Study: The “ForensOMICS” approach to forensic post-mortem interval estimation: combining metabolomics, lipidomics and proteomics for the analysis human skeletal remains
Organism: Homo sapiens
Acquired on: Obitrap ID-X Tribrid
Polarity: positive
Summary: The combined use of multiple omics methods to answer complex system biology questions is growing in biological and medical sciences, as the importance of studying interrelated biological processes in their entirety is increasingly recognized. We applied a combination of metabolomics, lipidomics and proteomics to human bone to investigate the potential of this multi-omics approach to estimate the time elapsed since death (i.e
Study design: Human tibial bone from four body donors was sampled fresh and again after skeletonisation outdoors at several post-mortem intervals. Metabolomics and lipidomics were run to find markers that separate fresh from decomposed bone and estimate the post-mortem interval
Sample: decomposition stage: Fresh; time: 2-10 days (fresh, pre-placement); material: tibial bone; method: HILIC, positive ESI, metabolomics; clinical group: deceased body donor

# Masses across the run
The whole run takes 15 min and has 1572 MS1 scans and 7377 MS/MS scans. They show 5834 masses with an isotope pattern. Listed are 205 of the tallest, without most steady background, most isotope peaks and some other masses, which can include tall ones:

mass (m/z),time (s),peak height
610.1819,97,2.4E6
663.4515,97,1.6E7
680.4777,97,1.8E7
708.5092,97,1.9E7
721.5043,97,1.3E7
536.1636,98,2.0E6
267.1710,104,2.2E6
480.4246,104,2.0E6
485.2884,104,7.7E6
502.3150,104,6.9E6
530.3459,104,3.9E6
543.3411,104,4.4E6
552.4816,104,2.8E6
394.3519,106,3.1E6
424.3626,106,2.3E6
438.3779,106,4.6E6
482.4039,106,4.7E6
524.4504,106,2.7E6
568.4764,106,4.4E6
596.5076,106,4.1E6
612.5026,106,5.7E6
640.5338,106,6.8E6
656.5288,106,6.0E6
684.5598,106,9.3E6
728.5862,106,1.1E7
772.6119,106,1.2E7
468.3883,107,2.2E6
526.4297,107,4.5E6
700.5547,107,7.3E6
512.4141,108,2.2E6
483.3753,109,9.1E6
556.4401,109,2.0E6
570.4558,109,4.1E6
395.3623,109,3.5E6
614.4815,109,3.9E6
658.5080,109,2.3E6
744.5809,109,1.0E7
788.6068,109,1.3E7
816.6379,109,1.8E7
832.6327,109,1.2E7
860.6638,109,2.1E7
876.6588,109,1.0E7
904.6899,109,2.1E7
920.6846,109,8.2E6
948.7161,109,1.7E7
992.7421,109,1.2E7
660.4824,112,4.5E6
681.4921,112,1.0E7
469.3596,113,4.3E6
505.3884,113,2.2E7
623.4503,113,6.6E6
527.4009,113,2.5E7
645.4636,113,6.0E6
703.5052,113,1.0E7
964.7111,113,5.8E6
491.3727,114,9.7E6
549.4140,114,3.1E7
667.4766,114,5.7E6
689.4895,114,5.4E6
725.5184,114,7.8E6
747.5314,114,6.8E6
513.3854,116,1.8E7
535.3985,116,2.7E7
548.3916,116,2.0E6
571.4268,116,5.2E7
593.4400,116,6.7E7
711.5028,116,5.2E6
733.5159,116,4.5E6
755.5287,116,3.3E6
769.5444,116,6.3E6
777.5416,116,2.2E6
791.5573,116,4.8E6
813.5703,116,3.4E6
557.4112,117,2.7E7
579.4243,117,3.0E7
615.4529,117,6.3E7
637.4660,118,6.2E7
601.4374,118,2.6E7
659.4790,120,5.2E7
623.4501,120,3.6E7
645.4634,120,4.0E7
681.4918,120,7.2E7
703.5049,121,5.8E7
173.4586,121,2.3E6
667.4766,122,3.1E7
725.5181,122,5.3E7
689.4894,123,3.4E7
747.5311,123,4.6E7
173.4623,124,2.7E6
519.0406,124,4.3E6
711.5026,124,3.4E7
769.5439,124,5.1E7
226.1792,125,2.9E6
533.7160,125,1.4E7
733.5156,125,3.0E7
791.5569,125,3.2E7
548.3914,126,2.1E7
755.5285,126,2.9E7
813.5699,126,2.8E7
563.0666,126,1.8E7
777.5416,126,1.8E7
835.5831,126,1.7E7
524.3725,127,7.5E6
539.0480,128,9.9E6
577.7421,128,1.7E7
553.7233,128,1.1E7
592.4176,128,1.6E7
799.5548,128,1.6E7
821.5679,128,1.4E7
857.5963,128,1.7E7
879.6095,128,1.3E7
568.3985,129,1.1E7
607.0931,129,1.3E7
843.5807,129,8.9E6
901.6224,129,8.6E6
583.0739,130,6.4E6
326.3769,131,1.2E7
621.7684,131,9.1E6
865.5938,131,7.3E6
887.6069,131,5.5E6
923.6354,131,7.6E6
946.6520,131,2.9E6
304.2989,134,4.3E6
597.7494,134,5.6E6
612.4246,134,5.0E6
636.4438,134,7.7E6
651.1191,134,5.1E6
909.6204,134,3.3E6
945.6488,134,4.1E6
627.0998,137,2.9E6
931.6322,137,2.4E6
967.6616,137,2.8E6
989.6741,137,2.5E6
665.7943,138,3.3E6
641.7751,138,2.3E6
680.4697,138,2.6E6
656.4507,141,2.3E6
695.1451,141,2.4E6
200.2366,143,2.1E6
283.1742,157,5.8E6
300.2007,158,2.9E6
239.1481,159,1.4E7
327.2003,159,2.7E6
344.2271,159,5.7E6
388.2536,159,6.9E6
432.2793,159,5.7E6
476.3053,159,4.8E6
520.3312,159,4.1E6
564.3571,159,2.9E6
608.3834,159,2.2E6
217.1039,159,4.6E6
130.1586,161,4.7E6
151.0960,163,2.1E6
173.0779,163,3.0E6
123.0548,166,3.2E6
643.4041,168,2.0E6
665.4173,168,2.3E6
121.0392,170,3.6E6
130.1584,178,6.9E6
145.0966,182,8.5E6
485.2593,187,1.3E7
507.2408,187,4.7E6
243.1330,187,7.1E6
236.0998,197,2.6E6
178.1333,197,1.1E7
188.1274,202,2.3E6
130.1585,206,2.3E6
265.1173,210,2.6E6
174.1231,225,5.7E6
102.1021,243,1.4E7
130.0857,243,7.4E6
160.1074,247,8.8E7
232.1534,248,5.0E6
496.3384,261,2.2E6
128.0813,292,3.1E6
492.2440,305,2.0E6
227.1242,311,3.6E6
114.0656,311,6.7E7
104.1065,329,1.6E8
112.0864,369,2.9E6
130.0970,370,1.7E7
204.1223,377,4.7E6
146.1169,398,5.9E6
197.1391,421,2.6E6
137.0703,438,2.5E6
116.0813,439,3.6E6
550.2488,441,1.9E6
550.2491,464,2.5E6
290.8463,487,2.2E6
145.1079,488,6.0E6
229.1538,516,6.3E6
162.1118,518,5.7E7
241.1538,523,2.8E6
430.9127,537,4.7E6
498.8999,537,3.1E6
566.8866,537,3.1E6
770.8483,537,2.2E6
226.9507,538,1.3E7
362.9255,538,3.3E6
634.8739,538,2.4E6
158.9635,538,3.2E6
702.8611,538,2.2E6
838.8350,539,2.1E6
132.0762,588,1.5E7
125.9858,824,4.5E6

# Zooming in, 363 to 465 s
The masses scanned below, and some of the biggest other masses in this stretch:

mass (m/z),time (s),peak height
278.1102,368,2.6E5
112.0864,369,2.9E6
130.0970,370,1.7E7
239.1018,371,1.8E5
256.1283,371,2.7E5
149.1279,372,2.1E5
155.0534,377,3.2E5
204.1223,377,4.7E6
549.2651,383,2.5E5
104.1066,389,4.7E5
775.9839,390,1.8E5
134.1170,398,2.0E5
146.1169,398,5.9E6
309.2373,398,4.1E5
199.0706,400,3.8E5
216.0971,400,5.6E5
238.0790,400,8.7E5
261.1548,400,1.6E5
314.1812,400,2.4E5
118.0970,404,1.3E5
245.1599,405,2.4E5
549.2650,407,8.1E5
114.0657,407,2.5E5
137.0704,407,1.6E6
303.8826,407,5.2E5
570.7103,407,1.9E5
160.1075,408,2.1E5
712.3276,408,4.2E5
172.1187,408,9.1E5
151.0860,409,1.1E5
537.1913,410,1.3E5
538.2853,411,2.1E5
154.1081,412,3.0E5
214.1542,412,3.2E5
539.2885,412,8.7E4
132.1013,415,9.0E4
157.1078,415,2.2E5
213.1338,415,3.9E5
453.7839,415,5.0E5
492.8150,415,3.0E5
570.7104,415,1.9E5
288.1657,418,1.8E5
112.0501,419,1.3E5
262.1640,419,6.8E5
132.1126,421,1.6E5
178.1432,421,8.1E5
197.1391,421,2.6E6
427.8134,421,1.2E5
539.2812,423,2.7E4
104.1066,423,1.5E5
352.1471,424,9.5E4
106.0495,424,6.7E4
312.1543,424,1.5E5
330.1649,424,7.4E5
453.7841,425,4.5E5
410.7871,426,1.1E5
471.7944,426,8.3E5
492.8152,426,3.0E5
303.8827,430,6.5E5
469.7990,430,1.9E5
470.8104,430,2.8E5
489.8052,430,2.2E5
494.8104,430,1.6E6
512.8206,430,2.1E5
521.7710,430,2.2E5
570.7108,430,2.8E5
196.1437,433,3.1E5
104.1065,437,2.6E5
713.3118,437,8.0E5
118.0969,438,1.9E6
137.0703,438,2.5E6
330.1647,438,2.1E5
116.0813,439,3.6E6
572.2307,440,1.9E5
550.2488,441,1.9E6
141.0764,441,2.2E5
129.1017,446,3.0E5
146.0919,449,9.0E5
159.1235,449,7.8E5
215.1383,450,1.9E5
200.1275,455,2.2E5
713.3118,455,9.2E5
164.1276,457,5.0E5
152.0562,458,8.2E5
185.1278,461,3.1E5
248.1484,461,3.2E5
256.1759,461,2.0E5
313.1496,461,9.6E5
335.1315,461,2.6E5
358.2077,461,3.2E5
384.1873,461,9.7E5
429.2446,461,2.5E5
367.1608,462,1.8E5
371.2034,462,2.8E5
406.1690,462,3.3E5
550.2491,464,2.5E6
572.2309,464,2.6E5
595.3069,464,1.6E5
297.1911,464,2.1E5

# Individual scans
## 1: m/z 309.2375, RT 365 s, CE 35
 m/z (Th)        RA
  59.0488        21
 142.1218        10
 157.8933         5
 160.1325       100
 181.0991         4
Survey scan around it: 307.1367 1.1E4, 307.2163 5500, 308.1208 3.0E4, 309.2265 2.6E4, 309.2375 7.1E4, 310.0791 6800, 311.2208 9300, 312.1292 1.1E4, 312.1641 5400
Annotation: C14H33N2O5+; most likely C14H32N2O5 as [M+H]+. No structure assigned. Confidence 0.95.
Chance of each structure for C14H32N2O5 [M+H]+: 12% CC(O)CN(CC[N+]([O-])(CC(C)O)CC(C)O)CC(C)O (in silico); 6% CC(O)CN(CCN(CC(C)O)CC(O)CO)CC(C)O (in silico); 82% not listed
Fragment ions: m/z 59.0488 C3H7O+; m/z 142.1218 C8H16NO+; m/z 160.1325 C8H18NO2+

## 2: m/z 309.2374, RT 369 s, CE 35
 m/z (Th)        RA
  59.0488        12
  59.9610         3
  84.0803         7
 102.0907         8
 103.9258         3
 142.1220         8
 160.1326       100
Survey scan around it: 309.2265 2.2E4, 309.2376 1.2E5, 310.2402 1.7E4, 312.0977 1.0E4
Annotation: C14H33N2O5+; most likely C14H32N2O5 as [M+H]+. No structure assigned. Confidence 0.96. Class: Organonitrogen compounds.
Chance of each structure for C14H32N2O5 [M+H]+: 12% CC(O)CN(CC[N+]([O-])(CC(C)O)CC(C)O)CC(C)O (in silico); 6% CC(O)CN(CCN(CC(C)O)CC(O)CO)CC(C)O (in silico); 82% not listed
Fragment ions: m/z 59.0488 C3H7O+; m/z 84.0803 C5H10N+; m/z 102.0907 C5H12NO+; m/z 142.1220 C8H16NO+; m/z 160.1326 C8H18NO2+

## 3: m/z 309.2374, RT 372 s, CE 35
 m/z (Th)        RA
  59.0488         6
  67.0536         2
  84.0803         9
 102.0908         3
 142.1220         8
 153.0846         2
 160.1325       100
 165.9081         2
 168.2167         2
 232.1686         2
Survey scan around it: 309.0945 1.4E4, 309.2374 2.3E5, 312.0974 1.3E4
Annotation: C14H33N2O5+; most likely C14H32N2O5 as [M+H]+. No structure assigned. Confidence 0.96.
Chance of each structure for C14H32N2O5 [M+H]+: 12% CC(O)CN(CC[N+]([O-])(CC(C)O)CC(C)O)CC(C)O (in silico); 6% CC(O)CN(CCN(CC(C)O)CC(O)CO)CC(C)O (in silico); 82% not listed
Fragment ions: m/z 59.0488 C3H7O+; m/z 84.0803 C5H10N+; m/z 142.1220 C8H16NO+; m/z 160.1325 C8H18NO2+

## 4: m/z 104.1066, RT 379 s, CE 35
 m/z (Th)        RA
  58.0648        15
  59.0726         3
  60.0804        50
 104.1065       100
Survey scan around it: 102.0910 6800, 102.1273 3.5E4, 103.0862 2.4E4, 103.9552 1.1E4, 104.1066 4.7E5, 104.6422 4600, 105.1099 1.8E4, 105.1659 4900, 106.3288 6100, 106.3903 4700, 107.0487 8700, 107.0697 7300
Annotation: Ion formula C5H14NO+; adduct and structure open. Confidence 1.00. Class: Organonitrogen compounds. Possibly formed in the source.
Fragment ions: m/z 58.0648 C3H8N+ (loss of C2H6O); m/z 60.0804 C3H10N+ (loss of C2H4O); m/z 104.1065 C5H14NO+ precursor

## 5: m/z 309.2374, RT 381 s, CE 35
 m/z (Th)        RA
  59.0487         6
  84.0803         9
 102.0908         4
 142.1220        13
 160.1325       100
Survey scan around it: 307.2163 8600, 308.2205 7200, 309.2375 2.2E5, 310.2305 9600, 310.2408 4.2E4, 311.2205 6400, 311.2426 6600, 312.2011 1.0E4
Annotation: C14H33N2O5+; most likely C14H32N2O5 as [M+H]+. No structure assigned. Confidence 0.96.
Chance of each structure for C14H32N2O5 [M+H]+: 12% CC(O)CN(CC[N+]([O-])(CC(C)O)CC(C)O)CC(C)O (in silico); 6% CC(O)CN(CCN(CC(C)O)CC(O)CO)CC(C)O (in silico); 82% not listed
Fragment ions: m/z 59.0487 C3H7O+; m/z 84.0803 C5H10N+; m/z 102.0908 C5H12NO+; m/z 142.1220 C8H16NO+; m/z 160.1325 C8H18NO2+

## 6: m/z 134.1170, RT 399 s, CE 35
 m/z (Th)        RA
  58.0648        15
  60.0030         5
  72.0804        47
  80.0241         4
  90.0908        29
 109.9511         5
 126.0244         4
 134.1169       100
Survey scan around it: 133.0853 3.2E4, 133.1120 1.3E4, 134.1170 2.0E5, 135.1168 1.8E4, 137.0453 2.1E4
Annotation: Ion formula C6H16NO2+; adduct and structure open. Confidence 1.00. Class: Organonitrogen compounds.
Chance of each structure: 46% bis(2-hydroxyethyl)-dimethylazanium, C[N+](C)(CCO)CCO as [M]+; 3% Ethyl diethanolamine, CCN(CCO)CCO as [M+H]+; 51% not listed
Fragment ions: m/z 58.0648 C3H8N+ (loss of C3H8O2); m/z 72.0804 C4H10N+ (loss of C2H6O2); m/z 90.0908 C4H12NO+ (loss of C2H4O); m/z 134.1169 C6H16NO2+ precursor

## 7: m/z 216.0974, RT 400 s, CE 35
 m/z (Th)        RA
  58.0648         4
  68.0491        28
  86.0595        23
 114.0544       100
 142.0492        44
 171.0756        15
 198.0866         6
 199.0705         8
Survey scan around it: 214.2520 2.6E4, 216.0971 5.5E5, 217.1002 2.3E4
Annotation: C8H14N3O4+; most likely C8H13N3O4 as [M+H]+. No structure assigned. Confidence 0.99. Class: Carboxylic acids and derivatives.
Chance of each structure for C8H13N3O4 [M+H]+: 12% NC(=O)CNC(=O)C1CC(O)CN1C=O (in silico); 4% NC(=O)CNC(=O)CN1CC(O)CC1=O; 84% not listed
Fragment ions: m/z 68.0491 C4H6N+; m/z 86.0595 C4H8NO+; m/z 114.0544 C5H8NO2+; m/z 142.0492 C6H8NO3+ (loss of C2H6N2O); m/z 171.0756 C7H11N2O3+ (loss of CH3NO); m/z 198.0866 C8H12N3O3+ (loss of H2O); m/z 199.0705 C8H11N2O4+ (loss of NH3)

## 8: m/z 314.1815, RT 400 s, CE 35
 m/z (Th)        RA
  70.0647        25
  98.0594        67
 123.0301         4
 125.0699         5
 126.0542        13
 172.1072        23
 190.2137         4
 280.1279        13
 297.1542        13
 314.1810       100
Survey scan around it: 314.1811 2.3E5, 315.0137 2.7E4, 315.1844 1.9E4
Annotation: C13H24N5O4+; most likely C13H23N5O4 as [M+H]+. No structure assigned. Confidence 0.97.
Chance of each structure for C13H23N5O4 [M+H]+: 15% COC(=O)C(CCCN=C(N)N)NC(=O)C1CCCN1C=O (in silico); 85% not listed
Fragment ions: m/z 70.0647 C4H8N+; m/z 98.0594 C5H8NO+; m/z 123.0301 C4H3N4O+; m/z 125.0699 C6H9N2O+; m/z 126.0542 C6H8NO2+; m/z 172.1072 C7H14N3O2+; m/z 297.1542 C13H21N4O4+ (loss of NH3); m/z 314.1810 C13H24N5O4+ precursor

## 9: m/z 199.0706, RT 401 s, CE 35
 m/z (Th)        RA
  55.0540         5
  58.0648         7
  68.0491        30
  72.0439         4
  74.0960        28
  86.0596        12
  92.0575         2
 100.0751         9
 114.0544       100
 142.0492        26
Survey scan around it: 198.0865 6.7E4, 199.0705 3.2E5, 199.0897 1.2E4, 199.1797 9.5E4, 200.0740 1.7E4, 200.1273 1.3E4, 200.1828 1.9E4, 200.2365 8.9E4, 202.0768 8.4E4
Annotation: Elutes with scan 7, and together they fit one molecule, C8H13N3O4, as [M+H]+ there and [M+H-NH3]+ here. That would make the ion C8H11N2O4+.
Fragment ions: m/z 55.0540 C4H7+; m/z 58.0648 C3H8N+; m/z 68.0491 C4H6N+; m/z 72.0439 C3H6NO+; m/z 86.0596 C4H8NO+; m/z 100.0751 C5H10NO+ (loss of C3HNO3); m/z 114.0544 C5H8NO2+ (loss of C3H3NO2); m/z 142.0492 C6H8NO3+ (loss of C2H3NO)

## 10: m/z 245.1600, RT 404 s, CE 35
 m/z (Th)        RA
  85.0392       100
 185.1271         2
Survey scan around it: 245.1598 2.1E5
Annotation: Ion formula C10H21N4O3+; adduct and structure open. Confidence 0.91.
Fragment ions: m/z 85.0392 C3H5N2O+

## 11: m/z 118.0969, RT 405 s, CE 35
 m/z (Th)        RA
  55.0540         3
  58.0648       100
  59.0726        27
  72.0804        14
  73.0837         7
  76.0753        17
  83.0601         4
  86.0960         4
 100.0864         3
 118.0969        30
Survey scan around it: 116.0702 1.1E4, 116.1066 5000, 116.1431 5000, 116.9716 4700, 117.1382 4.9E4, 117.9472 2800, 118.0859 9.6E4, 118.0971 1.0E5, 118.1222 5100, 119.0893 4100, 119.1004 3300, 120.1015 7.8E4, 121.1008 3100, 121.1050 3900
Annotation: Ion formula C4H12N3O+; adduct and structure open. Confidence 1.00.
Fragment ions: m/z 58.0648 C3H8N+ (loss of CH4N2O); m/z 76.0753 C3H10NO+ (loss of CH2N2); m/z 118.0969 C4H12N3O+ precursor

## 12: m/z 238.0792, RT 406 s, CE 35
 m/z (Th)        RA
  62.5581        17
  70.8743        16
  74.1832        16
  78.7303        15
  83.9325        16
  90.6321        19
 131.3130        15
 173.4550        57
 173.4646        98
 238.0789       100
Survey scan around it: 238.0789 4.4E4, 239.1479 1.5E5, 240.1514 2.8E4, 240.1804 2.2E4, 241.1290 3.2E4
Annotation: Comes out with scan 7, and the two masses fit one molecule, C8H13N3O4, as [M+H]+ there and [M+Na]+ here. That would make the ion C8H13N3NaO4+.

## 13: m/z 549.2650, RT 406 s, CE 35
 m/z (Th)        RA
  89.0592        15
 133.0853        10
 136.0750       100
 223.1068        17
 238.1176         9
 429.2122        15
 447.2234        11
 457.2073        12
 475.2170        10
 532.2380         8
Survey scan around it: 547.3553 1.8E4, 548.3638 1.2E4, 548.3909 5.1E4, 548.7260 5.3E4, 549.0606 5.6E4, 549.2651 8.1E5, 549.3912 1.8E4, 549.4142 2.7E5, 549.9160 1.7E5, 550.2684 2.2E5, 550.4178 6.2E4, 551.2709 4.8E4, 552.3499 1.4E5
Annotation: C25H37N6O8+; most likely C25H36N6O8 as [M+H]+. No structure assigned. Confidence 0.91.
Fragment ions: m/z 89.0592 C4H9O2+; m/z 133.0853 C6H13O3+; m/z 136.0750 C8H10NO+; m/z 223.1068 C11H15N2O3+; m/z 238.1176 C11H16N3O3+; m/z 457.2073 C23H29N4O6+ (loss of C2H8N2O2); m/z 475.2170 C23H31N4O7+ (loss of C2H6N2O); m/z 532.2380 C25H34N5O8+ (loss of NH3)

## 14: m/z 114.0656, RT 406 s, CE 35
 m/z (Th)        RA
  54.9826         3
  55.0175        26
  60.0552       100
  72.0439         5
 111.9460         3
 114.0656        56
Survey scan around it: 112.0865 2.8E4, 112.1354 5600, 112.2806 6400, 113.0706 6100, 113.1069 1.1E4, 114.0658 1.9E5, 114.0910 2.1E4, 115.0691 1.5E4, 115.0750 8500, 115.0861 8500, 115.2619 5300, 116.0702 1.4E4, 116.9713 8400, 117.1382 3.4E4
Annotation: C4H8N3O+; most likely C4H7N3O as [M+H]+. No structure assigned. Confidence 0.99.
Chance of each structure for C4H7N3O [M+H]+: 25% N-(diaminomethylidene)prop-2-enamide, C=CC(=O)N=C(N)N; 75% not listed
Fragment ions: m/z 55.0175 C3H3O+ (loss of CH5N3); m/z 72.0439 C3H6NO+ (loss of CH2N2); m/z 114.0656 C4H8N3O+ precursor

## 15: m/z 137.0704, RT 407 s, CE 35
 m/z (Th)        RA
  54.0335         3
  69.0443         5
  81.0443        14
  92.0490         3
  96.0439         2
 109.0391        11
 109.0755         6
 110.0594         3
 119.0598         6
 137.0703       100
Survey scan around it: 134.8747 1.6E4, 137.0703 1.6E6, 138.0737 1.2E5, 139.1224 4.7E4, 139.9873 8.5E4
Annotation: Ion formula C7H9N2O+; adduct and structure open. Confidence 1.00.
Fragment ions: m/z 54.0335 C3H4N+ (loss of C4H5NO); m/z 69.0443 C3H5N2+ (loss of C4H4O); m/z 81.0443 C4H5N2+ (loss of C3H4O); m/z 92.0490 C6H6N+ (loss of CH3NO); m/z 96.0439 C5H6NO+ (loss of C2H3N); m/z 109.0391 C5H5N2O+ (loss of C2H4); m/z 109.0755 C6H9N2+ (loss of CO); m/z 110.0594 C6H8NO+ (loss of HCN); m/z 119.0598 C7H7N2+ (loss of H2O); m/z 137.0703 C7H9N2O+ precursor

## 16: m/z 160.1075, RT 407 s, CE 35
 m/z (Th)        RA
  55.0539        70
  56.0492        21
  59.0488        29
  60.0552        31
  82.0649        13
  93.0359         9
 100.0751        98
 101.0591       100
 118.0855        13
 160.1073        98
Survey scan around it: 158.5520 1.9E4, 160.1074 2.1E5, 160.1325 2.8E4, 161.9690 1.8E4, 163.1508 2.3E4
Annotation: C6H14N3O2+; most likely C6H13N3O2 as [M+H]+. No structure assigned. Confidence 0.98.
Chance of each structure for C6H13N3O2 [M+H]+: 31% delta-guanidinovaleric acid, N=C(N)NCCCCC(=O)O; 69% not listed
Fragment ions: m/z 55.0539 C4H7+; m/z 56.0492 C3H6N+; m/z 59.0488 C3H7O+; m/z 82.0649 C5H8N+ (loss of CH6N2O2); m/z 100.0751 C5H10NO+ (loss of CH4N2O); m/z 101.0591 C5H9O2+ (loss of CH5N3); m/z 118.0855 C5H12NO2+ (loss of CH2N2); m/z 160.1073 C6H14N3O2+ precursor

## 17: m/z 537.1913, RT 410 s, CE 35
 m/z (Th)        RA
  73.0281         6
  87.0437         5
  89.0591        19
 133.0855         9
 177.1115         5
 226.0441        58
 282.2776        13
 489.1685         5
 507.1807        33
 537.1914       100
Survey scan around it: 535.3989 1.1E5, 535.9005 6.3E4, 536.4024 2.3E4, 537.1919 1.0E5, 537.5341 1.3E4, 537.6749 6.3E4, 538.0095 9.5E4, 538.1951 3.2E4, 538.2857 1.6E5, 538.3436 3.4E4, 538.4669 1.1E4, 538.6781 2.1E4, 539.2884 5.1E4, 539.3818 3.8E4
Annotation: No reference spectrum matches. No confident formula. Precursor loses CH2O to 507.1807.

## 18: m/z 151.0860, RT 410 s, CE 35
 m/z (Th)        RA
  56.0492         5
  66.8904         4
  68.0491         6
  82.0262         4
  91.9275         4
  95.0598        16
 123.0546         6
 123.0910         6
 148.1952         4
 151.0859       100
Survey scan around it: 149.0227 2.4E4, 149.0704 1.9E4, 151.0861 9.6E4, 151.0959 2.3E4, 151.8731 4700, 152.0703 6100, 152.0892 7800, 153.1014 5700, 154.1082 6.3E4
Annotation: Ion formula C8H11N2O+; adduct and structure open. Confidence 1.00.
Chance of each structure for C8H10N2O [M+H]+: 10% 7,8-Dihydro-3-methylpyrrolo[1,2-a]pyrimidin-2(6H)-one, Cc1cn2c(nc1=O)CCC2; 90% not listed
Fragment ions: m/z 56.0492 C3H6N+ (loss of C5H5NO); m/z 68.0491 C4H6N+ (loss of C4H5NO); m/z 95.0598 C5H7N2+ (loss of C3H4O); m/z 123.0546 C6H7N2O+ (loss of C2H4); m/z 123.0910 C7H11N2+ (loss of CO); m/z 151.0859 C8H11N2O+ precursor

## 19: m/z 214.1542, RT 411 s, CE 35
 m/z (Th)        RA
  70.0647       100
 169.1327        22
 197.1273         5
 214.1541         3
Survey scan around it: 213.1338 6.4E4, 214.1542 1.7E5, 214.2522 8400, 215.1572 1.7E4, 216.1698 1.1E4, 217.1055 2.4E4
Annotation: C10H20N3O2+; most likely C10H19N3O2 as [M+H]+. No structure assigned. Confidence 0.98.
Fragment ions: m/z 70.0647 C4H8N+; m/z 169.1327 C9H17N2O+ (loss of CH3NO); m/z 197.1273 C10H17N2O2+ (loss of NH3); m/z 214.1541 C10H20N3O2+ precursor

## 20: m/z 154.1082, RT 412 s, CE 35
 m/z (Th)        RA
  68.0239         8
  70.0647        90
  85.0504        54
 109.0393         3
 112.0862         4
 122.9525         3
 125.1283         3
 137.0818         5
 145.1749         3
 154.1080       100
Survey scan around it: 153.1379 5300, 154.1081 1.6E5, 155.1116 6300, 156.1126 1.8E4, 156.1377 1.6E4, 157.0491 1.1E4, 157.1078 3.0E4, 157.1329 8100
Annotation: C6H12N5+; most likely C6H11N5 as [M+H]+. No structure assigned. Confidence 0.99.
Chance of each structure for C6H11N5 [M+H]+: 6% 6-propyl-1,3,5-triazine-2,4-diamine, CCCc1nc(N)nc(N)n1; 5% 6-propan-2-yl-1,3,5-triazine-2,4-diamine, CC(C)c1nc(N)nc(N)n1; 89% not listed
Fragment ions: m/z 70.0647 C4H8N+ (loss of C2H4N4); m/z 112.0862 C5H10N3+ (loss of CH2N2); m/z 137.0818 C6H9N4+ (loss of NH3); m/z 154.1080 C6H12N5+ precursor

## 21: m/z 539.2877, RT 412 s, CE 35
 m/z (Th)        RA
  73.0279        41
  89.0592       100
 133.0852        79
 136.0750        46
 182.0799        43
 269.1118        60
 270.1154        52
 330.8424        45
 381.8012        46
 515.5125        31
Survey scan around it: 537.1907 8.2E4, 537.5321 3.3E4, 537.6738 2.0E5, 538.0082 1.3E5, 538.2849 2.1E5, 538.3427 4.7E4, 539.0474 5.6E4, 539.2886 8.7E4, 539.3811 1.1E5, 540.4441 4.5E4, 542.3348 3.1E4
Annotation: C25H40N5O8+; most likely C25H36N4O8 as [M+NH4]+. No structure assigned. The selected precursor is its M+1 isotope peak. Confidence 0.75. The spectrum may be mixed.

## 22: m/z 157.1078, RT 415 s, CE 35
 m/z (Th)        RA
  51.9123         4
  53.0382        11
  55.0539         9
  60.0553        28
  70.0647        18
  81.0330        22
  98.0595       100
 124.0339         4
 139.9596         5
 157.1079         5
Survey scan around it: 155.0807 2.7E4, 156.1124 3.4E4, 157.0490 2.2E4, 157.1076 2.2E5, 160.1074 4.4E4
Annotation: C6H13N4O+; most likely C6H12N4O as [M+H]+. No structure assigned. Confidence 0.97.
Fragment ions: m/z 53.0382 C4H5+; m/z 55.0539 C4H7+; m/z 70.0647 C4H8N+ (loss of C2H5N3O); m/z 98.0595 C5H8NO+ (loss of CH5N3); m/z 157.1079 C6H13N4O+ precursor

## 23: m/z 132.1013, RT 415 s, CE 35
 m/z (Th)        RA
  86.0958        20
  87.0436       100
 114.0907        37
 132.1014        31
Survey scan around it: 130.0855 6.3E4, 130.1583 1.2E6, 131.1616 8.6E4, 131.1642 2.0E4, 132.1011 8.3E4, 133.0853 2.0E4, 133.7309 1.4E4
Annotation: C6H14NO2+; most likely C6H13NO2 as [M+H]+. No structure assigned. Confidence 0.99.
Chance of each structure for C6H13NO2 [M+H]+: 50% 4-(dimethylamino)butanoic acid, CN(C)CCCC(=O)O; 50% not listed
Fragment ions: m/z 86.0958 C5H12N+ (loss of CH2O2); m/z 87.0436 C4H7O2+ (loss of C2H7N); m/z 114.0907 C6H12NO+ (loss of H2O); m/z 132.1014 C6H14NO2+ precursor

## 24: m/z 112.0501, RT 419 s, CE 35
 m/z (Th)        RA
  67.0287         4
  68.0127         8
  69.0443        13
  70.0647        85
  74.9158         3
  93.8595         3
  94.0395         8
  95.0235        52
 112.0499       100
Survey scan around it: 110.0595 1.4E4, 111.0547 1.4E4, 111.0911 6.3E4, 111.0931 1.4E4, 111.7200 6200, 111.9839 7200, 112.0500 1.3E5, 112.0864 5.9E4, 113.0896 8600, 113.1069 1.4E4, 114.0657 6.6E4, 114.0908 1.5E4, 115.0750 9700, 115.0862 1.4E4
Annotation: [M+H]+ of C4H5N3O, probably Cytosine, N=c1ccnc(O)[nH]1.

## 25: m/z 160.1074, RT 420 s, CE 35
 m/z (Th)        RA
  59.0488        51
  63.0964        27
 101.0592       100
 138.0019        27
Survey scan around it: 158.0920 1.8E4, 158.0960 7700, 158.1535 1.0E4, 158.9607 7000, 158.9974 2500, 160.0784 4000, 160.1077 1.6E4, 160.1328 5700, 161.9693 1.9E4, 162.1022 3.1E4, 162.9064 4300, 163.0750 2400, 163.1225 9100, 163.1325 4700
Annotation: Tentatively Guanidinobutyric acid methyl ester, COC(=O)CCCNC(=N)N (C6H13N3O2, [M+H]+). Confidence 0.51.
Chance of each structure for C6H13N3O2 [M+H]+: 51% Guanidinobutyric acid methyl ester, COC(=O)CCCNC(=N)N; 4% delta-guanidinovaleric acid, N=C(N)NCCCCC(=O)O; 45% not listed
Fragment ions: m/z 59.0488 C3H7O+; m/z 101.0592 C5H9O2+ (loss of CH5N3)

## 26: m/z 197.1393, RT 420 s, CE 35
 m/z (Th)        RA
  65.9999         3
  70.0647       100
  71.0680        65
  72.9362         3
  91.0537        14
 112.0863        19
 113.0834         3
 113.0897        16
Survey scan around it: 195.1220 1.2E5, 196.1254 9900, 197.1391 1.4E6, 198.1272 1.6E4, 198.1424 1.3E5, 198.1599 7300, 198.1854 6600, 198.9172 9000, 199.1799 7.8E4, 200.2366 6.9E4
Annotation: C9H17N4O+; most likely C9H16N4O as [M+H]+. No structure assigned. This scan alone may not settle the call. Confidence 0.73.
Fragment ions: m/z 70.0647 C4H8N+; m/z 91.0537 C7H7+; m/z 112.0863 C5H10N3+ (loss of C4H7NO)

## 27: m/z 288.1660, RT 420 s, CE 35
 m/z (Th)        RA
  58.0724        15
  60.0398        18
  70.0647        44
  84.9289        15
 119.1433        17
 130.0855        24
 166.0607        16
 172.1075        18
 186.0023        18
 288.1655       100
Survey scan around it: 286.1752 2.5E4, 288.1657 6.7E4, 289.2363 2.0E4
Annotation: C11H22N5O4+; most likely C11H21N5O4 as [M+H]+. No structure assigned. This scan alone may not settle the call. Confidence 0.90.
Fragment ions: m/z 70.0647 C4H8N+; m/z 130.0855 C6H12NO2+; m/z 172.1075 C7H14N3O2+; m/z 288.1655 C11H22N5O4+ precursor

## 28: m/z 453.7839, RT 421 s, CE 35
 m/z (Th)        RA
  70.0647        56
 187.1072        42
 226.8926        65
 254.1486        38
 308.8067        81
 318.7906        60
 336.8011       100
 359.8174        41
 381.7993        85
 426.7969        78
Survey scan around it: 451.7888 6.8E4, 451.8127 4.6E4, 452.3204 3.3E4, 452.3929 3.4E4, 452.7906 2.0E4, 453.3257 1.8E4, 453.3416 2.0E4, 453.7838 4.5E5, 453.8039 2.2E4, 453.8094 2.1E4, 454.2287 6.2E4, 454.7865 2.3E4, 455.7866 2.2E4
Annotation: Likely inorganic or metal-containing ion. Confidence 0.80.

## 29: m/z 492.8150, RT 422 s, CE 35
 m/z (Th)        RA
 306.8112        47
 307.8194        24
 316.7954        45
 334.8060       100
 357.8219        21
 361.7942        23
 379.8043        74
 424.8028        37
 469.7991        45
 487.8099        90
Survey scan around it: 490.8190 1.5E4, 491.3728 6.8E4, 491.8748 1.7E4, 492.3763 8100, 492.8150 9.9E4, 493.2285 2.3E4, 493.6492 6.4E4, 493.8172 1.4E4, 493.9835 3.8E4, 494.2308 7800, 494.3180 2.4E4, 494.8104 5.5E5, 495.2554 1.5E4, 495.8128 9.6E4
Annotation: Likely inorganic or metal-containing ion. Confidence 0.80.

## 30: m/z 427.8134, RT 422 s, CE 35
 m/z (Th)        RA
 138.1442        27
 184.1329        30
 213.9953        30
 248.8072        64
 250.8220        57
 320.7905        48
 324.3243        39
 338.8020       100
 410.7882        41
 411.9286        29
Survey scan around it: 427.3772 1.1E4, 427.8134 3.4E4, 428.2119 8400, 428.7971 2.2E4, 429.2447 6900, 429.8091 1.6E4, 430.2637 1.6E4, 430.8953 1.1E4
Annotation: Likely inorganic or metal-containing ion. Confidence 0.80.

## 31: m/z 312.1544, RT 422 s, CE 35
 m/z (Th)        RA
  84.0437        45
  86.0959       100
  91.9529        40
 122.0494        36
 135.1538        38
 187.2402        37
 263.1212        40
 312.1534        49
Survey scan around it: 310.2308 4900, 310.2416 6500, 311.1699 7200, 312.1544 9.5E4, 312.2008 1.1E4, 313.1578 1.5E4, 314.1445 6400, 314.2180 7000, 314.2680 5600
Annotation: Ion formula probably C14H22N3O5+. This scan alone may not settle the call.

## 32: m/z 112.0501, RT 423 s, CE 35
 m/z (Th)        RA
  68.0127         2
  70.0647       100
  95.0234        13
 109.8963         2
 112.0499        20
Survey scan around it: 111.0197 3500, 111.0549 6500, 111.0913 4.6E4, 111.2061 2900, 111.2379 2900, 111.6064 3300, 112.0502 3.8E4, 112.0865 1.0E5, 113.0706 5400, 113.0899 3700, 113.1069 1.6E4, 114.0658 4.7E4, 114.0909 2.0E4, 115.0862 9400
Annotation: Ion formula C4H6N3O+; adduct and structure open. This scan alone may not settle the call. Some main peaks are unassigned, so the spectrum may be mixed. The spectrum may be mixed.

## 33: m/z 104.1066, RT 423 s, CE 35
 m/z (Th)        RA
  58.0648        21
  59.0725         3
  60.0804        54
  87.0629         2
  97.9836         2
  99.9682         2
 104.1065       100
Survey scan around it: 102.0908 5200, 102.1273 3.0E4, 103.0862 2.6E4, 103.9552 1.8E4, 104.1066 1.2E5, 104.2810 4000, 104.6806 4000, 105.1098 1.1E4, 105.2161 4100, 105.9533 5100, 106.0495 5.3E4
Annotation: Tentatively Choline, C[N+](C)(C)CCO (C5H14NO, [M]+). Confidence 0.58. Class: Organonitrogen compounds.
Chance of each structure for C5H14NO [M]+: 58% Choline, C[N+](C)(C)CCO; 42% not listed
Fragment ions: m/z 58.0648 C3H8N+ (loss of C2H6O); m/z 60.0804 C3H10N+ (loss of C2H4O); m/z 104.1065 C5H14NO+ precursor

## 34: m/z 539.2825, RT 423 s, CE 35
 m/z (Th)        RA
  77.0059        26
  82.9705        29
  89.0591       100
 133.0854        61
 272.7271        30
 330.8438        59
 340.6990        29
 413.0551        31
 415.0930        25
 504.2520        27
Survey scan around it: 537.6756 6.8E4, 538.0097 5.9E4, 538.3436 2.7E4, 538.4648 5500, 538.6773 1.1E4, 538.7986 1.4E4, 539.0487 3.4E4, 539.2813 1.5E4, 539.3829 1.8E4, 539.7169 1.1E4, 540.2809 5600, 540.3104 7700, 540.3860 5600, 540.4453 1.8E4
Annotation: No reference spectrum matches. No confident formula. The spectrum may be mixed.

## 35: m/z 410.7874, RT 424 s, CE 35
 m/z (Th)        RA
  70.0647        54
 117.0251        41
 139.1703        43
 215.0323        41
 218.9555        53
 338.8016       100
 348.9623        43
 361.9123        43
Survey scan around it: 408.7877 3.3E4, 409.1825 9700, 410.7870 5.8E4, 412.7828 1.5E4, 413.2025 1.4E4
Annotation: Likely inorganic or metal-containing ion. This scan alone may not settle the call. Confidence 0.78.

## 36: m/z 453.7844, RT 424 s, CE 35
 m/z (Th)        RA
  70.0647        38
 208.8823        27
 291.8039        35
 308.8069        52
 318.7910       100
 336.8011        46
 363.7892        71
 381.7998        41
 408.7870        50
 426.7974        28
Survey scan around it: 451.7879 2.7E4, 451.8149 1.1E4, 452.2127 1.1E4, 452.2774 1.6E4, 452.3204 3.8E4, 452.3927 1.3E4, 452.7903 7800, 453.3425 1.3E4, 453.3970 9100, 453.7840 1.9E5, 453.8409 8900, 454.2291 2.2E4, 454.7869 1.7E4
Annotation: Likely inorganic or metal-containing ion. Confidence 0.80.

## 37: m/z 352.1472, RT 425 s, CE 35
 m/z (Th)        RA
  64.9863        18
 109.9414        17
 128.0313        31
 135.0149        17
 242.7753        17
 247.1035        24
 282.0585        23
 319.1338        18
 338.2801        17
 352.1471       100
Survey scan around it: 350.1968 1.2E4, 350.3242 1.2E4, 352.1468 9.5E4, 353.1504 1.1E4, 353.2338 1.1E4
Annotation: Ion formula C14H23N3NaO6+; adduct and structure open. This scan alone may not settle the call.

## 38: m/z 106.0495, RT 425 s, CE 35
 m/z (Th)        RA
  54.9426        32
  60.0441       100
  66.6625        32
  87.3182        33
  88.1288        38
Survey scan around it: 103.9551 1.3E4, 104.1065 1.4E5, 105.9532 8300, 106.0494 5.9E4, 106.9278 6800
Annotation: Ion formula C3H8NO3+; adduct and structure open. This scan alone may not settle the call. Some main peaks are unassigned, so the spectrum may be mixed.

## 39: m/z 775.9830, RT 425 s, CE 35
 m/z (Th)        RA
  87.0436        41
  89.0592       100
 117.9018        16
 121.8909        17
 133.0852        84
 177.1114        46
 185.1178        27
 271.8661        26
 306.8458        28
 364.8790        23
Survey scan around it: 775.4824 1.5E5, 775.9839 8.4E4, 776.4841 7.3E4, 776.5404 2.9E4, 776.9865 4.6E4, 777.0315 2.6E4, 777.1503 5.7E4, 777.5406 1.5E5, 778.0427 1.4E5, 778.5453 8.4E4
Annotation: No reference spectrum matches. No confident formula. The spectrum may be mixed.

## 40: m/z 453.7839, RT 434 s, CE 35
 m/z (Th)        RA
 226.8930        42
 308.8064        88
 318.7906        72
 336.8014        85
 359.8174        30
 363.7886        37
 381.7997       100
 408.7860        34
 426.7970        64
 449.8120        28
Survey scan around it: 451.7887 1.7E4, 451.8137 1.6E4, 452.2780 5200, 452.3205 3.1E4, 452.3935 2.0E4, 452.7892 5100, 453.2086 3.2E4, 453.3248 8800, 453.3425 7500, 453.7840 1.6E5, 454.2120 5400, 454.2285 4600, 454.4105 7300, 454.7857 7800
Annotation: Likely inorganic or metal-containing ion. Confidence 0.80.

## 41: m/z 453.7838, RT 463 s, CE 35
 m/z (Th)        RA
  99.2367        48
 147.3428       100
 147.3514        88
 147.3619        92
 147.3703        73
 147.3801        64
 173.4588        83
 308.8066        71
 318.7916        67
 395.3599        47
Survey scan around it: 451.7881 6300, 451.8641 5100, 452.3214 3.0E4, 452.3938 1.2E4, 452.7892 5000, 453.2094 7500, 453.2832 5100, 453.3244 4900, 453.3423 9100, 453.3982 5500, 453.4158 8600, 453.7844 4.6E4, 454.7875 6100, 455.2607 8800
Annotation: Likely inorganic or metal-containing ion. This scan alone may not settle the call. Confidence 0.78.

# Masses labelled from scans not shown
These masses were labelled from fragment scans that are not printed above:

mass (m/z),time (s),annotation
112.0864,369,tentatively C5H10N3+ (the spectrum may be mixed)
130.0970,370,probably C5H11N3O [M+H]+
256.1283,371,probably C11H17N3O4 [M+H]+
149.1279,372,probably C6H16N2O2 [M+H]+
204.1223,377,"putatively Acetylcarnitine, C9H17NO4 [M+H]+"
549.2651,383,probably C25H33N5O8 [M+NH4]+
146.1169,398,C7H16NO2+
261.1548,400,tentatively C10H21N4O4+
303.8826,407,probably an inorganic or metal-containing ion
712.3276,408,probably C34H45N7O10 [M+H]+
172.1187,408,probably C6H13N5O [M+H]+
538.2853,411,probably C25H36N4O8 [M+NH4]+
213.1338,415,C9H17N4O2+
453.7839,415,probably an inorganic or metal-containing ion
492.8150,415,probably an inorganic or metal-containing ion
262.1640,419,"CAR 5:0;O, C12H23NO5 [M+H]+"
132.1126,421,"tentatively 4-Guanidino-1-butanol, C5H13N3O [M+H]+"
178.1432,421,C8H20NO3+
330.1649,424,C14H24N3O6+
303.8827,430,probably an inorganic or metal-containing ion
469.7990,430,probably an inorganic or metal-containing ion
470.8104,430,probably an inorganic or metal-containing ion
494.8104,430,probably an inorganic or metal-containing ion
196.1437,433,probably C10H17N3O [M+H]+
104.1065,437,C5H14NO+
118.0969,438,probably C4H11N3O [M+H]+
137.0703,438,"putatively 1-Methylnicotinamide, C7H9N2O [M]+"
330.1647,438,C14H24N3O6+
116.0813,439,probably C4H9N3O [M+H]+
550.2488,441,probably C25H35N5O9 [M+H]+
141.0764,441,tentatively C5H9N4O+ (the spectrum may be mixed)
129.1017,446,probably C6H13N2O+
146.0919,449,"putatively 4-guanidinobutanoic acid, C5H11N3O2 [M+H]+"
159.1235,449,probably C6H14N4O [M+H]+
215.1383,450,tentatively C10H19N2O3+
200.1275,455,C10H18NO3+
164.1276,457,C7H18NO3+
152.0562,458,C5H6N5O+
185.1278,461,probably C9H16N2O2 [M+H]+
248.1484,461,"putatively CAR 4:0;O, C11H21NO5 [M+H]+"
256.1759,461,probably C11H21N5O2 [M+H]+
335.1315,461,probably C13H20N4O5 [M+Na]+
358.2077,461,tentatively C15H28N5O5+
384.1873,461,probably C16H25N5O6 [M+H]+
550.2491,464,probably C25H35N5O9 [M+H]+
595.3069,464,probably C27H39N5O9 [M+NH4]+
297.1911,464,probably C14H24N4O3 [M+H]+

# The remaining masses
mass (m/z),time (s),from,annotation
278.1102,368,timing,probably [M+Na]+ of the molecule that gives 256.1283 (C11H17N3O4)
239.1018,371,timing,probably [M+H-NH3]+ of the molecule that gives 256.1283 (C11H17N3O4)
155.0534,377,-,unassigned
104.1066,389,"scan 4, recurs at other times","C5H14NO+ (perhaps background, or a peak's tail)"
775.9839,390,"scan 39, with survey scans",probably an isotope peak of 775.4822
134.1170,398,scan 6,C6H16NO2+
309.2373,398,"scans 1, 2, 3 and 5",probably C14H32N2O5 [M+H]+
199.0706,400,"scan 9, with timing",probably [M+H-NH3]+ of the molecule that gives 216.0971 (C8H13N3O4)
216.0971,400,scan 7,probably C8H13N3O4 [M+H]+
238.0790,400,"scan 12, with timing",probably [M+Na]+ of the molecule that gives 216.0971 (C8H13N3O4)
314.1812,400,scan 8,probably C13H23N5O4 [M+H]+
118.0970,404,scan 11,C4H12N3O+
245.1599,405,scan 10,C10H21N4O3+
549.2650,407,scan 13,probably C25H36N6O8 [M+H]+
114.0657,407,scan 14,probably C4H7N3O [M+H]+
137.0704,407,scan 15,C7H9N2O+
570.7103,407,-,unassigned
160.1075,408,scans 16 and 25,"tentatively Guanidinobutyric acid methyl ester, C6H13N3O2 [M+H]+"
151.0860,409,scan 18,C8H11N2O+
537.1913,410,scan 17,unassigned
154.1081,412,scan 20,probably C6H11N5 [M+H]+
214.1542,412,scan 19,probably C10H19N3O2 [M+H]+
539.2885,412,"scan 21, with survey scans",probably an isotope peak of 538.2853
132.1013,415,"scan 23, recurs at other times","probably C6H13NO2 [M+H]+ (perhaps background, or a peak's tail)"
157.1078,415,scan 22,probably C6H12N4O [M+H]+
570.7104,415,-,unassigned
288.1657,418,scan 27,probably C11H21N5O4 [M+H]+
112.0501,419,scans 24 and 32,"likely Cytosine, C4H5N3O [M+H]+"
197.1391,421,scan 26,probably C9H16N4O [M+H]+
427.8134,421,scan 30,probably an inorganic or metal-containing ion
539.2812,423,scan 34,unassigned
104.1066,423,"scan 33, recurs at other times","tentatively Choline, C5H14NO [M]+ (perhaps background, or a peak's tail)"
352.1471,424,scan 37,probably C14H23N3NaO6+
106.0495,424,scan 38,probably C3H8NO3+ (the spectrum may be mixed)
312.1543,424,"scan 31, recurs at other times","tentatively C14H22N3O5+ (perhaps background, or a peak's tail)"
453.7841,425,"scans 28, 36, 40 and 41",probably an inorganic or metal-containing ion
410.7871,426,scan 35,probably an inorganic or metal-containing ion
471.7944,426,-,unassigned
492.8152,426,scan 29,probably an inorganic or metal-containing ion
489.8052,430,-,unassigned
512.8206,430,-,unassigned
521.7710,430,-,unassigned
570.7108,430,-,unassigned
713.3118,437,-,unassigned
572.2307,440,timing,probably [M+Na]+ of the molecule that gives 550.2488 (C25H35N5O9)
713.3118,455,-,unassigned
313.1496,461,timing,probably [M+H]+ of the molecule that gives 335.1315 (C13H20N4O5)
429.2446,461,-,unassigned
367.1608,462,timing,probably [M+H-NH3]+ of the molecule that gives 384.1873 (C16H25N5O6)
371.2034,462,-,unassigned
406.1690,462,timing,probably [M+Na]+ of the molecule that gives 384.1873 (C16H25N5O6)
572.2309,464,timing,probably [M+Na]+ of the molecule that gives 550.2491 (C25H35N5O9)

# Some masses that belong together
- At 371 s, 3 masses probably come from one molecule, C11H17N3O4: 256.1283 [M+H]+, 278.1102 [M+Na]+ and 239.1018 [M+H-NH3]+.
- At 400 s, 3 masses probably come from one molecule, C8H13N3O4: 216.0971 [M+H]+, 238.0790 [M+Na]+ and 199.0706 [M+H-NH3]+.
- At 441 s, 2 masses probably come from one molecule, C25H35N5O9: 550.2488 [M+H]+ and 572.2307 [M+Na]+.
- At 461 s, 3 masses probably come from one molecule, C16H25N5O6: 384.1873 [M+H]+, 406.1690 [M+Na]+ and 367.1608 [M+H-NH3]+.
- At 461 s, 2 masses probably come from one molecule, C13H20N4O5: 335.1315 [M+Na]+ and 313.1496 [M+H]+.
- At 464 s, 2 masses probably come from one molecule, C25H35N5O9: 550.2491 [M+H]+ and 572.2309 [M+Na]+.